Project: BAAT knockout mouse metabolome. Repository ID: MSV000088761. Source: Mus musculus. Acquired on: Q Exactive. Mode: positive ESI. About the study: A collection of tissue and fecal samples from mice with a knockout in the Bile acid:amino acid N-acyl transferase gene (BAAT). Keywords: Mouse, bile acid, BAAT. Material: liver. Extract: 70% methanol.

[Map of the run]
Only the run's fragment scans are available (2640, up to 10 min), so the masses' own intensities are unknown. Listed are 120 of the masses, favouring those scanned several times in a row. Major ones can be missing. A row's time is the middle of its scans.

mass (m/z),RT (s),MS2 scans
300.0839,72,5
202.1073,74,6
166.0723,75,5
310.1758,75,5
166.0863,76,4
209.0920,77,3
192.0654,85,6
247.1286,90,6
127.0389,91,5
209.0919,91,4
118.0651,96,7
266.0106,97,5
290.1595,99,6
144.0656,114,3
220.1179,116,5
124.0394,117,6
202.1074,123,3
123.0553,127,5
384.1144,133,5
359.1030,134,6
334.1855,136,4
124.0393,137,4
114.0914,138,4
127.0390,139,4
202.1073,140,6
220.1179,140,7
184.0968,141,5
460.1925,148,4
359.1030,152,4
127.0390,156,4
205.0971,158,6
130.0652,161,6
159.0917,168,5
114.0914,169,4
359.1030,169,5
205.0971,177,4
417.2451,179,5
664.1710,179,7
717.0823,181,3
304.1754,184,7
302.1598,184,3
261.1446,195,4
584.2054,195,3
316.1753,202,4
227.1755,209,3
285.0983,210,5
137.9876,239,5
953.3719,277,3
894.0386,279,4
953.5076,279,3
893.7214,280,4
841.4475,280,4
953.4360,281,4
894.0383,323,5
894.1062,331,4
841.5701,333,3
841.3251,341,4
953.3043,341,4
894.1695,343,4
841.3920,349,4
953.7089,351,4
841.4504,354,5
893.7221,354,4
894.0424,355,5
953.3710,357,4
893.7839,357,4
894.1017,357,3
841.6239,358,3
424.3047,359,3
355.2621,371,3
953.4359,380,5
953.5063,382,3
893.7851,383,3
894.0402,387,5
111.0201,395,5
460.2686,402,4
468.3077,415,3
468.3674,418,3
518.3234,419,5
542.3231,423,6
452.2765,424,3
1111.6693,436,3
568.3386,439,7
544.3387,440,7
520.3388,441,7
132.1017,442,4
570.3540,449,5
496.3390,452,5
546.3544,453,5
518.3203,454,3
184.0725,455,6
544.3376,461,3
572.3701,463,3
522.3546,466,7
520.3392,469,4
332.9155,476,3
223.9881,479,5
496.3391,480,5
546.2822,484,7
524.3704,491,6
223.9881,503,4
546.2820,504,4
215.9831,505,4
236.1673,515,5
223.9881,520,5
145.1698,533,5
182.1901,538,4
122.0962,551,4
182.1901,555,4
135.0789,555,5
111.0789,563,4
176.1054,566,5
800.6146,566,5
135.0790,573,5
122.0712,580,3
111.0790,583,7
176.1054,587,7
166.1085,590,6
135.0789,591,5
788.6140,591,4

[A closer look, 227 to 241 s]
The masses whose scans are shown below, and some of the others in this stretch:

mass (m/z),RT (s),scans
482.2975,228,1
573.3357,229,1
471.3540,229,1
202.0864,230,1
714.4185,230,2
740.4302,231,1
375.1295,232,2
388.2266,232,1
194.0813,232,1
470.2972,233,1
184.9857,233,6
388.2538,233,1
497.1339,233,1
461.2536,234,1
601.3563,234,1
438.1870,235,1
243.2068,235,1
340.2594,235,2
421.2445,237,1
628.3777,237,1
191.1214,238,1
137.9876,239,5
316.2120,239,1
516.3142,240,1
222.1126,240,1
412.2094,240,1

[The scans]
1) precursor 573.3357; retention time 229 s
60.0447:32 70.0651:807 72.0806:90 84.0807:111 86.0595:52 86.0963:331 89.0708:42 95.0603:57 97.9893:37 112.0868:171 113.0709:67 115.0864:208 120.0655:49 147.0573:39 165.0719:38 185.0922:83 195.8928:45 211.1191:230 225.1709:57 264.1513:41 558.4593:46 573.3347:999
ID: Tentative composition C24H45N8O8+. This spectrum alone may not be enough to confirm it.
Peaks:
  60.0447: C2H6NO+
  70.0651: C4H8N+
  72.0806: C4H10N+
  84.0807: C5H10N+
  86.0595: C4H8NO+
  86.0963: C5H12N+
  89.0708: C3H9N2O+
  95.0603: C5H7N2+
  112.0868: C5H10N3+
  113.0709: C5H9N2O+
  115.0864: C5H11N2O+
  185.0922: C8H13N2O3+
  211.1191: C9H15N4O2+
  225.1709: C11H21N4O+
  573.3347: C24H45N8O8+ (precursor)

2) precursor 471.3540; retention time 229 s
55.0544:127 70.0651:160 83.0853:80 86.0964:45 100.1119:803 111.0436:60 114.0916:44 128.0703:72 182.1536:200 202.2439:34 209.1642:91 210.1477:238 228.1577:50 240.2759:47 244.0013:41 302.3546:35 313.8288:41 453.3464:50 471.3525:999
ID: Tentatively NCCCCCCNC(=O)CCCCC(=O)NCCCCCCNC(=O)CCCCC(=O)O (C24H46N4O5, [M+H]+).
Peaks:
  55.0544: C4H7+
  70.0651: C4H8N+
  83.0853: C6H11+
  86.0964: C5H12N+
  100.1119: C6H14N+
  111.0436: C6H7O2+
  114.0916: C6H12NO+
  128.0703: C6H10NO2+
  182.1536: C11H20NO+
  209.1642: C12H21N2O+
  210.1477: C12H20NO2+
  471.3525: C24H47N4O5+ (precursor)
Candidates for C24H46N4O5 [M+H]+, with the chance of each:
  NCCCCCCNC(=O)CCCCC(=O)NCCCCCCNC(=O)CCCCC(=O)O: 0.63
  other: 0.37

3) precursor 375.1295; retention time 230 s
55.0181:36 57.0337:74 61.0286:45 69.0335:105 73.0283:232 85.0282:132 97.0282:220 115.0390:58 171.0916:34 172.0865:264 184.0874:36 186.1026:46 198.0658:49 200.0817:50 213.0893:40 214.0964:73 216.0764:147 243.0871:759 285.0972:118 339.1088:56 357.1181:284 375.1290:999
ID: Ion C17H19N4O6+, likely [M+H]+ of C17H18N4O6; structure open. Class: Pteridines and derivatives.
Peaks:
  55.0181: C3H3O+
  57.0337: C3H5O+
  61.0286: C2H5O2+
  69.0335: C4H5O+
  73.0283: C3H5O2+
  85.0282: C4H5O2+
  97.0282: C5H5O2+
  115.0390: C5H7O3+
  171.0916: C11H11N2+
  172.0865: C10H10N3+
  184.0874: C11H10N3+
  186.1026: C11H12N3+
  198.0658: C11H8N3O+
  200.0817: C11H10N3O+
  214.0964: C12H12N3O+
  216.0764: C11H10N3O2+
  243.0871: C12H11N4O2+
  285.0972: C14H13N4O3+ loss of C3H6O3
  339.1088: C17H15N4O4+ loss of 2 H2O
  357.1181: C17H17N4O5+ loss of H2O
  375.1290: C17H19N4O6+ (precursor)

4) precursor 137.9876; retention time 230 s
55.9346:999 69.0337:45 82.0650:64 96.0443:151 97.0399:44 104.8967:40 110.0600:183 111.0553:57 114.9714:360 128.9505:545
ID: Likely inorganic or metal-containing ion.

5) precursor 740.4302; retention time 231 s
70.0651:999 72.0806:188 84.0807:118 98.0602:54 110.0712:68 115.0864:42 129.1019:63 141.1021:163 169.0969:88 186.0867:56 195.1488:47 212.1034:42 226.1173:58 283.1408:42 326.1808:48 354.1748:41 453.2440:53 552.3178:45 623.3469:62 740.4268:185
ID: Small ions: 169.0969 C8H13N2O2+, 141.1021 C7H13N2O+, 110.0712 C5H8N3+, 98.0602 C5H8NO+, 84.0807 C5H10N+, 72.0806 C4H10N+, 70.0651 C4H8N+. Often a marker: 70.0651 (proline immonium); isomers are possible.

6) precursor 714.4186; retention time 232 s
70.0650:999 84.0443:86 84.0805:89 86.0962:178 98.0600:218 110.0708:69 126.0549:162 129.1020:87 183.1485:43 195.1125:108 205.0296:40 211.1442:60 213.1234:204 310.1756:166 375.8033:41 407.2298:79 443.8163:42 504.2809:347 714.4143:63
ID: Small ions: 126.0549 C6H8NO2+, 110.0708 C5H8N3+, 98.0600 C5H8NO+, 86.0962 C5H12N+, 84.0805 C5H10N+, 84.0443 C4H6NO+, 70.0650 C4H8N+. Often a marker: 86.0962 (leucine or isoleucine immonium), 70.0650 (proline immonium); isomers are possible.

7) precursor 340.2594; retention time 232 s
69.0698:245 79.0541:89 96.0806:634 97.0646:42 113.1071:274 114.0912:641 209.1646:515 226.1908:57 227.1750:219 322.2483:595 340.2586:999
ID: [M+H]+ of C18H33N3O3, probably O=C1CCCCCNC(=O)CCCCCNC(=O)CCCCCN1. Class: Lactams.
Peaks:
  69.0698: C5H9+
  79.0541: C6H7+
  96.0806: C6H10N+
  97.0646: C6H9O+
  113.1071: C6H13N2+
  114.0912: C6H12NO+
  209.1646: C12H21N2O+
  226.1908: C12H24N3O+
  227.1750: C12H23N2O2+
  322.2483: C18H32N3O2+ loss of H2O
  340.2586: C18H34N3O3+ (precursor)
Candidates for C18H33N3O3 [M+H]+, with the chance of each:
  O=C1CCCCCNC(=O)CCCCCNC(=O)CCCCCN1: 0.75
  other: 0.25

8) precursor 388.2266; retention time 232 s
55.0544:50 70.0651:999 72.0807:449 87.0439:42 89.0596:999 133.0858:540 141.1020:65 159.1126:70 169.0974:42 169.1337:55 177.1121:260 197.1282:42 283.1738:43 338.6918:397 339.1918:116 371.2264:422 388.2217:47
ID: Small ions: 169.1337 C9H17N2O+, 159.1126 C7H15N2O2+, 141.1020 C7H13N2O+, 133.0858 C6H13O3+, 89.0596 C4H9O2+, 72.0807 C4H10N+, 70.0651 C4H8N+, 55.0544 C4H7+. Often a marker: 133.0858 (polyethylene glycol unit), 89.0596 (polyethylene glycol unit), 70.0651 (proline immonium); isomers are possible.

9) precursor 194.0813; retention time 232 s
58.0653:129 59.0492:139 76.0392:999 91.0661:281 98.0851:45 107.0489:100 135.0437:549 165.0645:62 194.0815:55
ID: [M+H]+ of C10H11NO3, probably Phenylacetylglycine, O=C(O)CNC(=O)Cc1ccccc1.
Peaks:
  58.0653: C3H8N+
  59.0492: C3H7O+
  76.0392: C2H6NO2+
  107.0489: C7H7O+ loss of C3H5NO2
  135.0437: C8H7O2+ loss of C2H5NO
  194.0815: C10H12NO3+ (precursor)
Candidates for C10H11NO3 [M+H]+, with the chance of each:
  Phenylacetylglycine, O=C(O)CNC(=O)Cc1ccccc1: 0.86
  other: 0.14

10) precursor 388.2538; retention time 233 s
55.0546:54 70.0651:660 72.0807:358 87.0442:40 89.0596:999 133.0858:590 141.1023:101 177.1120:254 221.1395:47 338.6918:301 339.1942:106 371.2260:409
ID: Tentative composition C16H38NO9+.
Peaks:
  55.0546: C4H7+
  87.0442: C4H7O2+
  89.0596: C4H9O2+
  133.0858: C6H13O3+
  177.1120: C8H17O4+
  371.2260: C16H35O9+ loss of NH3

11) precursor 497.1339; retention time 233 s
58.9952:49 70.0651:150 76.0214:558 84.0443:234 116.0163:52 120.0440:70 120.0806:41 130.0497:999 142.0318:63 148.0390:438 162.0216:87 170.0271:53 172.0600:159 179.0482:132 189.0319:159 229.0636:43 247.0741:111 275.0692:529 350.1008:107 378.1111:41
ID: Ion C20H25N4O9S+, likely [M+H]+ of C20H24N4O9S; structure open. Class: Carboxylic acids and derivatives.
Peaks:
  58.9952: C2H3S+
  70.0651: C4H8N+
  76.0214: C2H6NS+
  84.0443: C4H6NO+
  116.0163: C4H6NOS+
  120.0440: C7H6NO+
  130.0497: C5H8NO3+
  142.0318: C6H8NOS+
  148.0390: C8H6NO2+
  162.0216: C5H8NO3S+
  170.0271: C7H8NO2S+
  172.0600: C7H10NO4+
  350.1008: C12H20N3O7S+
  378.1111: C17H20N3O5S+

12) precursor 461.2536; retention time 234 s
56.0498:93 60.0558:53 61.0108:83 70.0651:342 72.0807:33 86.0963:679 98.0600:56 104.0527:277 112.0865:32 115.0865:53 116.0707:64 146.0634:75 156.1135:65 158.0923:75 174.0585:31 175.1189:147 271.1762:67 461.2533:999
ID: Ion C19H37N6O5S+, likely [M+H]+ of C19H36N6O5S; structure open. Class: Polypeptides.
Peaks:
  56.0498: C3H6N+
  61.0108: C2H5S+
  70.0651: C4H8N+
  72.0807: C4H10N+
  86.0963: C5H12N+
  98.0600: C5H8NO+
  104.0527: C4H10NS+
  112.0865: C5H10N3+
  115.0865: C5H11N2O+
  116.0707: C5H10NO2+
  146.0634: C6H12NOS+
  156.1135: C7H14N3O+
  158.0923: C6H12N3O2+
  174.0585: C7H12NO2S+
  175.1189: C6H15N4O2+
  271.1762: C12H23N4O3+
  461.2533: C19H37N6O5S+ (precursor)

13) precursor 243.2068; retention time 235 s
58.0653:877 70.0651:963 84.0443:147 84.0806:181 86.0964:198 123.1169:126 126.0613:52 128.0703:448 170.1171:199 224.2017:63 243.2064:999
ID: Tentative formulas, best first: C13H27N2O2+, score 0.72. The first would be C13H26N2O2 as [M+H]+. If C13H27N2O2+: peaks explained: 170.1171 C9H16NO2+, 128.0703 C6H10NO2+, 123.1169 C9H15+, 86.0964 C5H12N+, 84.0806 C5H10N+, 84.0443 C4H6NO+, 70.0651 C4H8N+, 58.0653 C3H8N+.

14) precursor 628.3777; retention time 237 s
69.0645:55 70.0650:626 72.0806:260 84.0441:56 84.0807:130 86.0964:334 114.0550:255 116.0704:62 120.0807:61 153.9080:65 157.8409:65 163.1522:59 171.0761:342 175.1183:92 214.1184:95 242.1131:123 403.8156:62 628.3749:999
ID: Small ions: 171.0761 C7H11N2O3+, 116.0704 C5H10NO2+, 114.0550 C5H8NO2+, 86.0964 C5H12N+, 84.0807 C5H10N+, 84.0441 C4H6NO+, 72.0806 C4H10N+, 70.0650 C4H8N+. Often a marker: 86.0964 (leucine or isoleucine immonium), 84.0807 (lysine or pipecolate immonium), 70.0650 (proline immonium); isomers are possible.

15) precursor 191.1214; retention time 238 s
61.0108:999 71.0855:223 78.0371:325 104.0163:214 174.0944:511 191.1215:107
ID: Ion C8H19N2OS+, likely [M+H]+ of C8H18N2OS; structure open.
Peaks:
  61.0108: C2H5S+
  71.0855: C5H11+
  78.0371: C2H8NS+
  104.0163: C3H6NOS+ loss of C5H13N
  174.0944: C8H16NOS+ loss of NH3
  191.1215: C8H19N2OS+ (precursor)

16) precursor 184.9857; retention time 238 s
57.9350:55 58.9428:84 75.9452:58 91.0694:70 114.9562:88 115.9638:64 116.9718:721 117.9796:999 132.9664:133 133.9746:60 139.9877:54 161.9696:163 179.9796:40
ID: Likely inorganic or metal-containing ion.

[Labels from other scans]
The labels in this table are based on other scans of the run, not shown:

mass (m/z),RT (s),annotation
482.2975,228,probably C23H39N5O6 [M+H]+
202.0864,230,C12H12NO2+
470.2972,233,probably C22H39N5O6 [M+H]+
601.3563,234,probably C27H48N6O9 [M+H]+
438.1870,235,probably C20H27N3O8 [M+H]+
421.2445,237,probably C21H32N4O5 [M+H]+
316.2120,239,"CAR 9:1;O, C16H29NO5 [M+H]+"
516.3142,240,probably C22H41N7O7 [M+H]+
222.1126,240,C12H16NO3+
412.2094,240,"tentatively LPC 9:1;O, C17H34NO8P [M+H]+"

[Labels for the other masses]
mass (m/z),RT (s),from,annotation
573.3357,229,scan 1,tentatively C24H45N8O8+
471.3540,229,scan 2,"tentatively NCCCCCCNC(=O)CCCCC(=O)NCCCCCCNC(=O)CCCCC(=O)O, C24H46N4O5 [M+H]+, usually a lab contaminant"
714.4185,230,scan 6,unassigned
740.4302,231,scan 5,unassigned
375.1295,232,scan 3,probably C17H18N4O6 [M+H]+
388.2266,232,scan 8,unassigned
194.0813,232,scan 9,"likely Phenylacetylglycine, C10H11NO3 [M+H]+"
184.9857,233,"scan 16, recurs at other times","probably an inorganic or metal-containing ion (perhaps background, or a peak's tail)"
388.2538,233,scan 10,tentatively C16H38NO9+
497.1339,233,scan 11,probably C20H24N4O9S [M+H]+
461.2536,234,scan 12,probably C19H36N6O5S [M+H]+
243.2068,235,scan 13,unassigned
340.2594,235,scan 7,"likely O=C1CCCCCNC(=O)CCCCCNC(=O)CCCCCN1, C18H33N3O3 [M+H]+, usually a lab contaminant"
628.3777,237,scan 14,unassigned
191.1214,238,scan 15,probably C8H18N2OS [M+H]+
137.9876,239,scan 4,probably an inorganic or metal-containing ion